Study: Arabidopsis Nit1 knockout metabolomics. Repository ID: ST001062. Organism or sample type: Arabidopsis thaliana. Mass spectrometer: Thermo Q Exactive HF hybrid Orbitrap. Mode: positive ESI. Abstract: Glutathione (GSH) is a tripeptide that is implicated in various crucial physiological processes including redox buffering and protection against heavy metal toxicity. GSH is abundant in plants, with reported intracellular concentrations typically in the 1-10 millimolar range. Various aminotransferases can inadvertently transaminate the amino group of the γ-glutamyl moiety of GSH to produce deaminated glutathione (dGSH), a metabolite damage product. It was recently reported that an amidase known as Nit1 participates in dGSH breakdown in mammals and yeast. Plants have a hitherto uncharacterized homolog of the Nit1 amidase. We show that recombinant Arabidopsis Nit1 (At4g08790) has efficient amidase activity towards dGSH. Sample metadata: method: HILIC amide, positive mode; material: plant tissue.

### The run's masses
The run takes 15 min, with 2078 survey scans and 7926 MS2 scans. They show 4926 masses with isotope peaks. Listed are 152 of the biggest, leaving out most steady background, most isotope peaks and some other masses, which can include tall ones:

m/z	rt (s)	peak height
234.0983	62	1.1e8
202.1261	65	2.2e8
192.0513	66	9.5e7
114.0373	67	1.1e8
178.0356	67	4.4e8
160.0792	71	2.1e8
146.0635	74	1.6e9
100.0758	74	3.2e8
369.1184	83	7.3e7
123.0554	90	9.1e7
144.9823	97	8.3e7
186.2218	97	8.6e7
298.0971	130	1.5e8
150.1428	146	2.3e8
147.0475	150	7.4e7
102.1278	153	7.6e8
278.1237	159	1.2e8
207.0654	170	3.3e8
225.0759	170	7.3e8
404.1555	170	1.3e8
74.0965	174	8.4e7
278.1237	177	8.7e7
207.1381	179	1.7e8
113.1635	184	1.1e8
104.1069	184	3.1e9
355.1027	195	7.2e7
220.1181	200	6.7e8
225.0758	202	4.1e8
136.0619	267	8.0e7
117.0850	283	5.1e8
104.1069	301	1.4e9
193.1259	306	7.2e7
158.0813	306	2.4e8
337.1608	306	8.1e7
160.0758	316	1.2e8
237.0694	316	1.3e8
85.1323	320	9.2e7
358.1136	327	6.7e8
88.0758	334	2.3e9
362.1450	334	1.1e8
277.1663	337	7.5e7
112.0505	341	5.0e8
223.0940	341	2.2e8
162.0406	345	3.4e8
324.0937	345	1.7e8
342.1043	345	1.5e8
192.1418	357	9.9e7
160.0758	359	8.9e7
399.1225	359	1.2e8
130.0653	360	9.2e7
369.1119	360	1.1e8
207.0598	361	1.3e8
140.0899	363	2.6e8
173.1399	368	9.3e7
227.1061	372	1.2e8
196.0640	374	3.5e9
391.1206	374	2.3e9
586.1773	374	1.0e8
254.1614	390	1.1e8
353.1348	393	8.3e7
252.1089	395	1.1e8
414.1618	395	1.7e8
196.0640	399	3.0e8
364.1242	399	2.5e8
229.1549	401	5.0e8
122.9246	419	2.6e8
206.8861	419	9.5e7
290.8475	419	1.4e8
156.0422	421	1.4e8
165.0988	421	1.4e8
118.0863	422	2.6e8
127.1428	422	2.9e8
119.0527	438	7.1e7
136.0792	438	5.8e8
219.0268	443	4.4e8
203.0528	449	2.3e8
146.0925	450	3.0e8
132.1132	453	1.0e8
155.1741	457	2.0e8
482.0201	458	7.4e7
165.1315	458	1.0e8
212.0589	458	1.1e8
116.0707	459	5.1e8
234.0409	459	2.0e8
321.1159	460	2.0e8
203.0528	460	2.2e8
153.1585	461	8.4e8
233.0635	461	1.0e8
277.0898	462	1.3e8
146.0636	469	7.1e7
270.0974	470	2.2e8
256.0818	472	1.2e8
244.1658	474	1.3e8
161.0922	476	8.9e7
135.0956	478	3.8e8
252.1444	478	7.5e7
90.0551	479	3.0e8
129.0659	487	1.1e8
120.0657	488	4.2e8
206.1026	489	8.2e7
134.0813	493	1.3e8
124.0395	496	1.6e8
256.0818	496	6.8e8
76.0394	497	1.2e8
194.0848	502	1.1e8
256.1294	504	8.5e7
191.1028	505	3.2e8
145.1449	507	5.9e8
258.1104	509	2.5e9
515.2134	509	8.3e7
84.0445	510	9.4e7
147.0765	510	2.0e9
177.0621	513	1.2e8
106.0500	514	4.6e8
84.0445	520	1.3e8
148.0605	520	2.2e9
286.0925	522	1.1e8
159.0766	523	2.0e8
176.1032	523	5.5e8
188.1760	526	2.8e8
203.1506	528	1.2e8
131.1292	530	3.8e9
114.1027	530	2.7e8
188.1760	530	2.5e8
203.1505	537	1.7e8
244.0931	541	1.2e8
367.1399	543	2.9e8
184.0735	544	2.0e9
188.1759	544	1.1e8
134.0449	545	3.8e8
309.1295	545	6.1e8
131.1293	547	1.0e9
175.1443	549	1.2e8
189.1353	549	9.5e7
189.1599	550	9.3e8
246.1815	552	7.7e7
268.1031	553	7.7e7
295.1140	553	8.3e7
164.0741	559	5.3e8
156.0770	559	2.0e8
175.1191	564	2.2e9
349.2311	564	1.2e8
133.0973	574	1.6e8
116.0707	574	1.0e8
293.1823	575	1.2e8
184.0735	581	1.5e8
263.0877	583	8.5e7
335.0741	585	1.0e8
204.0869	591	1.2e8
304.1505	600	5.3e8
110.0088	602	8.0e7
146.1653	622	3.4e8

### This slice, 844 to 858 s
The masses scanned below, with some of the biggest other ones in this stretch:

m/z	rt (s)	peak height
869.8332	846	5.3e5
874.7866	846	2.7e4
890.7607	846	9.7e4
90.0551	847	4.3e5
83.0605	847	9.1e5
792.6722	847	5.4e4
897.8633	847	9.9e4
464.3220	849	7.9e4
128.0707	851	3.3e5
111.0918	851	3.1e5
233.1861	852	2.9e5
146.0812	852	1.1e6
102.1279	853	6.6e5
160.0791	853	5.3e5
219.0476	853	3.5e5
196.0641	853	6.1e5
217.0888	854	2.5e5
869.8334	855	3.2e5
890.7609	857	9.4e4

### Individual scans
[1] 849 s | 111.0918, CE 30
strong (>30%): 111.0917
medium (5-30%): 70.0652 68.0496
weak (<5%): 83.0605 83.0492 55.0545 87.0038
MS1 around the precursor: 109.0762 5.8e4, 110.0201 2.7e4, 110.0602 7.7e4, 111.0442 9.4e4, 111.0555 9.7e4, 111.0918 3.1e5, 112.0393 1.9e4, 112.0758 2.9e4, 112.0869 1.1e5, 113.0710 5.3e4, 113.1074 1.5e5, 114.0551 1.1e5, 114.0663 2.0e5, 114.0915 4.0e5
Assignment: Ion formula C6H11N2+; adduct and structure open. This scan alone may not settle the call.
Annotated peaks:
55.0545 C4H7+ (loss of C2H4N2)
68.0496 C4H6N+ (loss of C2H5N)
70.0652 C4H8N+ (loss of C2H3N)
83.0605 C4H7N2+ (loss of C2H4)
111.0917 precursor

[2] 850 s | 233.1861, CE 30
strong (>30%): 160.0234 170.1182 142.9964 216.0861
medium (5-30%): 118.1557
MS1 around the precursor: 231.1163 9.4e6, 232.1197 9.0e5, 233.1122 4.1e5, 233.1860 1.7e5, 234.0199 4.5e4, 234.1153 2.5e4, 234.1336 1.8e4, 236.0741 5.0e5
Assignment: Tentative composition C11H25N2O3+. Much of the strong signal is not assigned to this ion. The spectrum may be mixed.

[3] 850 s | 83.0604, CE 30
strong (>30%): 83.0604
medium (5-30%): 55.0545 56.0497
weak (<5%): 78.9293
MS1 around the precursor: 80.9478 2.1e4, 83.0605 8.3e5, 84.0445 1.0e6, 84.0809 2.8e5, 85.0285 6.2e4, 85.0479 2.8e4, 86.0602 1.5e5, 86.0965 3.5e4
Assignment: C4H7N2+; most likely C4H6N2 as [M+H]+. No structure assigned.

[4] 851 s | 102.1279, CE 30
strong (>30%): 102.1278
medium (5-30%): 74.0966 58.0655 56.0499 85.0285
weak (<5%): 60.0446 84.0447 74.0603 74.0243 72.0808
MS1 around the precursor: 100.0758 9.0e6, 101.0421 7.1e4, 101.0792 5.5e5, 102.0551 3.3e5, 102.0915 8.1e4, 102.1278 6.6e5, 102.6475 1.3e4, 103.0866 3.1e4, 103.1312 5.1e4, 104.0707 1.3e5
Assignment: Tentatively Triethylamine, CCN(CC)CC (C6H15N, [M+H]+). Class: Organonitrogen compounds.
Structure candidates for C6H15N [M+H]+, most likely first:
Triethylamine, CCN(CC)CC, p=0.69
hexylamine, CCCCCCN, p=0.05
other, p=0.26
Annotated peaks:
58.0655 C3H8N+ (loss of C3H8)
72.0808 C4H10N+ (loss of C2H6)
74.0966 C4H12N+ (loss of C2H4)
102.1278 precursor

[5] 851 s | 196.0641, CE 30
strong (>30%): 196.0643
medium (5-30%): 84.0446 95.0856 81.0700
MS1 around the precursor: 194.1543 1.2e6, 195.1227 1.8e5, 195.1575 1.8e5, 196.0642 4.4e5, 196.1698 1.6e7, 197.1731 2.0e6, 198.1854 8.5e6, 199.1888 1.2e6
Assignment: [M+H]+ of C6H13NO4S, probably MES, O=S(=O)(O)CCN1CCOCC1. This scan alone may not settle the call. The spectrum may be mixed.
Structure candidates for C6H13NO4S [M+H]+, most likely first:
MES, O=S(=O)(O)CCN1CCOCC1, p=0.88
other, p=0.12
Annotated peaks:
81.0700 C6H9+
84.0446 C4H6NO+
196.0643 precursor

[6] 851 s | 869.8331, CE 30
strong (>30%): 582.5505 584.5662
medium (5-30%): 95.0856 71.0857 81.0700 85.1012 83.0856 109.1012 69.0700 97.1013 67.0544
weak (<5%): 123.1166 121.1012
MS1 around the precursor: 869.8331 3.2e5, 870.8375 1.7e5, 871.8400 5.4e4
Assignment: Low-mass fragments fit 109.1012 C8H13+, 97.1013 C7H13+, 95.0856 C7H11+, 85.1012 C6H13+, 83.0856 C6H11+, 81.0700 C6H9+, 71.0857 C5H11+, 69.0700 C5H9+, 67.0544 C5H7+.

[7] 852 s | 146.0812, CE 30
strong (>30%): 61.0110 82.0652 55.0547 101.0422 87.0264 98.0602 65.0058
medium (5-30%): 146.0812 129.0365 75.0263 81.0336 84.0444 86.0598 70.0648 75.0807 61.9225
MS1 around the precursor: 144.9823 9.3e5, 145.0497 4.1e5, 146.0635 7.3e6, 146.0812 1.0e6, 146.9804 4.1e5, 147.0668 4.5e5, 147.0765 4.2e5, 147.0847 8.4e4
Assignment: Ion formula C6H12NO3+; adduct and structure open. The spectrum may be mixed.

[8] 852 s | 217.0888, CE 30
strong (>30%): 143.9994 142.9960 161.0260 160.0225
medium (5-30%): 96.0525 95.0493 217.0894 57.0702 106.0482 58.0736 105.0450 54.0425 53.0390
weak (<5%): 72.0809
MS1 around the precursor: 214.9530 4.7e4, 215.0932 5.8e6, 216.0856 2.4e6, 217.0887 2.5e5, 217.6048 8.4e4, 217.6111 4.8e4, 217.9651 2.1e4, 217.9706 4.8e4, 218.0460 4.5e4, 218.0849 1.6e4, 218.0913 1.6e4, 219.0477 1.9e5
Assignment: Likely magnesium adduct ion: MgC4H16N3O4Na+.

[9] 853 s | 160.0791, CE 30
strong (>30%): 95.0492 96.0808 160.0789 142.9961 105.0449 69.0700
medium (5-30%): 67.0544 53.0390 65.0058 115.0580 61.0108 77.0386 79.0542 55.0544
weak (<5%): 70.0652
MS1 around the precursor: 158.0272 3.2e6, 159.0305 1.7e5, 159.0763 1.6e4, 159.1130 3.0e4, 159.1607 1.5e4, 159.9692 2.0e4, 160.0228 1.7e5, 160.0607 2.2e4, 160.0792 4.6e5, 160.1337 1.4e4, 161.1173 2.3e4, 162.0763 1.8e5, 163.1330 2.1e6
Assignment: Tentatively 6-methylsulfinylhexanenitrile, C[S+]([O-])CCCCCC#N (C7H13NOS, [M+H]+).
Structure candidates for C7H13NOS [M+H]+, most likely first:
6-methylsulfinylhexanenitrile, C[S+]([O-])CCCCCC#N, p=0.52
6-(methylthio)hexanenitrile oxide, CSCCCCCC#[N+][O-], p=0.07
other, p=0.41
Annotated peaks:
53.0390 C4H5+
55.0544 C4H7+
61.0108 C2H5S+ (loss of C5H9NO)
65.0058 CH5OS+ (loss of C6H9N)
67.0544 C5H7+ (loss of C2H7NOS)
69.0700 C5H9+ (loss of C2H5NOS)
70.0652 C4H8N+ (loss of C3H6OS)
77.0386 C6H5+
79.0542 C6H7+
95.0492 C6H7O+
96.0808 C6H10N+ (loss of CH4OS)
115.0580 C6H11S+ (loss of CH3NO)
160.0789 precursor

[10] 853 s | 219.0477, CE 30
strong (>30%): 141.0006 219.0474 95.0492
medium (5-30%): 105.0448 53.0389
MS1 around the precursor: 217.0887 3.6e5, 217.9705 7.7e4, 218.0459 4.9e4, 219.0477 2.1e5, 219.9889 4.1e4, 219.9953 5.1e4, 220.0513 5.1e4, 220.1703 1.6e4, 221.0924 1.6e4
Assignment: [M+H]+ of C12H10O2S, probably Diphenylsulfone, O=S(=O)(c1ccccc1)c1ccccc1. Class: Benzene and substituted derivatives.
Structure candidates for C12H10O2S [M+H]+, most likely first:
Diphenylsulfone, O=S(=O)(c1ccccc1)c1ccccc1, p=0.90
other, p=0.10
Annotated peaks:
53.0389 C4H5+
95.0492 C6H7O+
141.0006 C6H5O2S+ (piece *S(=O)(=O)c1ccccc1)
219.0474 precursor

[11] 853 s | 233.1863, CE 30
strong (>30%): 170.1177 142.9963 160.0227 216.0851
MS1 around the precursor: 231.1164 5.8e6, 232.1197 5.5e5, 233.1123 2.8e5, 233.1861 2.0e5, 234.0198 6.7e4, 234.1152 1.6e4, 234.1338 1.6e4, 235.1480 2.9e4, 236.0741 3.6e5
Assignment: Tentative composition C11H25N2O3+. Much of the strong signal is not assigned to this ion. The spectrum may be mixed.

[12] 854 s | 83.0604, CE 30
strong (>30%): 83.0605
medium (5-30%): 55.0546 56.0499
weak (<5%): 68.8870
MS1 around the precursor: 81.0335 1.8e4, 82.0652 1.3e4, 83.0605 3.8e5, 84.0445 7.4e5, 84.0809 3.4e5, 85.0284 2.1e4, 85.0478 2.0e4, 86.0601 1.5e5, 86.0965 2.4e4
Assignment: C4H7N2+; most likely C4H6N2 as [M+H]+. No structure assigned.

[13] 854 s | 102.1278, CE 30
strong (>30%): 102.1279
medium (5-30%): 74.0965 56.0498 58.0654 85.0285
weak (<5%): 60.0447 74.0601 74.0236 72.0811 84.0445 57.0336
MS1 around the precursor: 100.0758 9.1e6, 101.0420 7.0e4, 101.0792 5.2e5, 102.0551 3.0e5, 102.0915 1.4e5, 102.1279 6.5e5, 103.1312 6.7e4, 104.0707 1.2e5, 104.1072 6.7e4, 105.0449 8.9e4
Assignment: Tentatively Triethylamine, CCN(CC)CC (C6H15N, [M+H]+). Class: Organonitrogen compounds.
Structure candidates for C6H15N [M+H]+, most likely first:
Triethylamine, CCN(CC)CC, p=0.69
hexylamine, CCCCCCN, p=0.05
other, p=0.26
Annotated peaks:
58.0654 C3H8N+ (loss of C3H8)
72.0811 C4H10N+ (loss of C2H6)
74.0965 C4H12N+ (loss of C2H4)
102.1279 precursor

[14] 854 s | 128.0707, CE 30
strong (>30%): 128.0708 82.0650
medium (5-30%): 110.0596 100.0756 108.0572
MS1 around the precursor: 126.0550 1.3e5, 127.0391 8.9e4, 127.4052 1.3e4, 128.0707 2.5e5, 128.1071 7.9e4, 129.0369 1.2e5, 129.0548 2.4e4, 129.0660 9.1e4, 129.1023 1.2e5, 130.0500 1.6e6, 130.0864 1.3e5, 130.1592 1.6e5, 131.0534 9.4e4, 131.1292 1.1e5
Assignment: C6H10NO2+; most likely C6H9NO2 as [M+H]+. No structure assigned.
Annotated peaks:
82.0650 C5H8N+ (loss of CH2O2)
100.0756 C5H10NO+ (loss of CO)
110.0596 C6H8NO+ (loss of H2O)
128.0708 precursor

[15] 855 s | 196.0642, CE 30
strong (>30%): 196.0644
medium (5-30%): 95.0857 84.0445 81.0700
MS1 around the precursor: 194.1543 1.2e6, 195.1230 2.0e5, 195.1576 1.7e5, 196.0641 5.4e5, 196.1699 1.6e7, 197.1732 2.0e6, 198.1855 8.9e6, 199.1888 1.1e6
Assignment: Tentative composition C6H14NO4S+. This scan alone may not settle the call. The spectrum may be mixed.
Annotated peaks:
81.0700 C6H9+
84.0445 C4H6NO+
196.0644 precursor

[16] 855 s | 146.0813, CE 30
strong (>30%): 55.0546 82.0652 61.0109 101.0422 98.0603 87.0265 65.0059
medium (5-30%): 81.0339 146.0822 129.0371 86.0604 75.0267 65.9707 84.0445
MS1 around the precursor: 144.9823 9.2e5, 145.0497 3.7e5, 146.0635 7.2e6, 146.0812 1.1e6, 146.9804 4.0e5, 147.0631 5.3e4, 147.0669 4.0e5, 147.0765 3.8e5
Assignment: [M+H]+ of C6H11NO3; a weak lead is N-Isobutyrylglycine, CC(C)C(=O)NCC(=O)O or something close to it. The spectrum may be mixed.
Structure candidates for C6H11NO3 [M+H]+, most likely first:
N-Isobutyrylglycine, CC(C)C(=O)NCC(=O)O, p=0.27
O=C(O)C1CCC(O)CN1, p=0.04
other, p=0.69
Annotated peaks:
55.0546 C4H7+ (loss of C2H5NO3)
81.0339 C5H5O+
82.0652 C5H8N+ (loss of CH2O2 + H2O)
84.0445 C4H6NO+ (loss of C2H6O2)
86.0604 C4H8NO+ (loss of C2H4O2)
98.0603 C5H8NO+ (loss of CH4O2)
146.0822 precursor

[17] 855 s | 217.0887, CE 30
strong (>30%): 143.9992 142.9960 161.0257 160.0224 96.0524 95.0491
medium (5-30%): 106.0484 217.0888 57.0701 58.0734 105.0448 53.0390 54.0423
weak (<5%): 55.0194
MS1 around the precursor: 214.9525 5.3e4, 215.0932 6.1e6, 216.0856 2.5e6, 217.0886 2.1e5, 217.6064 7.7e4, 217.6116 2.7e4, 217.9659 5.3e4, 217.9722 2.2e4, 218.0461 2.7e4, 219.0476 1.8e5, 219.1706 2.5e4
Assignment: Likely magnesium adduct ion: MgC4H16N3O4Na+.

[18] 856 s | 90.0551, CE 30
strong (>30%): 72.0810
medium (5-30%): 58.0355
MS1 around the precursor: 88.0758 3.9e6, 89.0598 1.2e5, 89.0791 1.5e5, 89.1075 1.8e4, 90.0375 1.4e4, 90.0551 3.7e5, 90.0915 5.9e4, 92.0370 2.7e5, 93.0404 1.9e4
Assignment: Ion formula C3H8NO2+; adduct and structure open. This scan alone may not settle the call. Much of the strong signal is not assigned to this ion.

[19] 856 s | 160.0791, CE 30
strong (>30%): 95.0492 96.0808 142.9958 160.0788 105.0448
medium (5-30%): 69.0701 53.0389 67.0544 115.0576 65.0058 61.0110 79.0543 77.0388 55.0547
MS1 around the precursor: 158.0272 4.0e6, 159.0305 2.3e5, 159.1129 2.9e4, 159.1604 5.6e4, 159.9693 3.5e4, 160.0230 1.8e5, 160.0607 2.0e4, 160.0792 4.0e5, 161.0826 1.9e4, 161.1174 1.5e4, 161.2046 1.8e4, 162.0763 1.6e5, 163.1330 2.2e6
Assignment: Tentatively 6-methylsulfinylhexanenitrile, C[S+]([O-])CCCCCC#N (C7H13NOS, [M+H]+).
Structure candidates for C7H13NOS [M+H]+, most likely first:
6-methylsulfinylhexanenitrile, C[S+]([O-])CCCCCC#N, p=0.52
6-(methylthio)hexanenitrile oxide, CSCCCCCC#[N+][O-], p=0.07
other, p=0.41
Annotated peaks:
53.0389 C4H5+
55.0547 C4H7+
61.0110 C2H5S+ (loss of C5H9NO)
65.0058 CH5OS+ (loss of C6H9N)
67.0544 C5H7+ (loss of C2H7NOS)
69.0701 C5H9+ (loss of C2H5NOS)
77.0388 C6H5+
79.0543 C6H7+
95.0492 C6H7O+
96.0808 C6H10N+ (loss of CH4OS)
115.0576 C6H11S+ (loss of CH3NO)
160.0788 precursor

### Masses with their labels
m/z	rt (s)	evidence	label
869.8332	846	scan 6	unknown
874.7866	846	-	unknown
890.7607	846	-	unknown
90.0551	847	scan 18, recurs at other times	probably C3H8NO2+ (the spectrum may be mixed) (perhaps background, or a peak's tail)
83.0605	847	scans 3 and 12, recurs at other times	probably C4H6N2 [M+H]+ (perhaps background, or a peak's tail)
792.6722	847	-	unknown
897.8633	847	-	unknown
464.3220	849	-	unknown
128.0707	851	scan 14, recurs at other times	probably C6H9NO2 [M+H]+ (perhaps background, or a peak's tail)
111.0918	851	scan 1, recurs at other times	probably C6H11N2+ (perhaps background, or a peak's tail)
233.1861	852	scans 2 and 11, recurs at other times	tentatively C11H25N2O3+ (the spectrum may be mixed) (perhaps background, or a peak's tail)
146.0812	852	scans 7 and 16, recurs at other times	tentatively N-Isobutyrylglycine or an isomer, C6H11NO3 [M+H]+ (the spectrum may be mixed) (perhaps background, or a peak's tail)
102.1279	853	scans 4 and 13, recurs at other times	tentatively Triethylamine, C6H15N [M+H]+, usually a lab contaminant (perhaps background, or a peak's tail)
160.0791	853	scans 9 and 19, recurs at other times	tentatively 6-methylsulfinylhexanenitrile, C7H13NOS [M+H]+ (perhaps background, or a peak's tail)
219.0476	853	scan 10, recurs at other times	likely Diphenylsulfone, C12H10O2S [M+H]+, usually a lab contaminant (perhaps background, or a peak's tail)
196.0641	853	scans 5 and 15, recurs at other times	likely MES, C6H13NO4S [M+H]+ (the spectrum may be mixed), usually a lab contaminant (perhaps background, or a peak's tail)
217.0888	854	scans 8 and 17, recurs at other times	probably a magnesium adduct ion (perhaps background, or a peak's tail)
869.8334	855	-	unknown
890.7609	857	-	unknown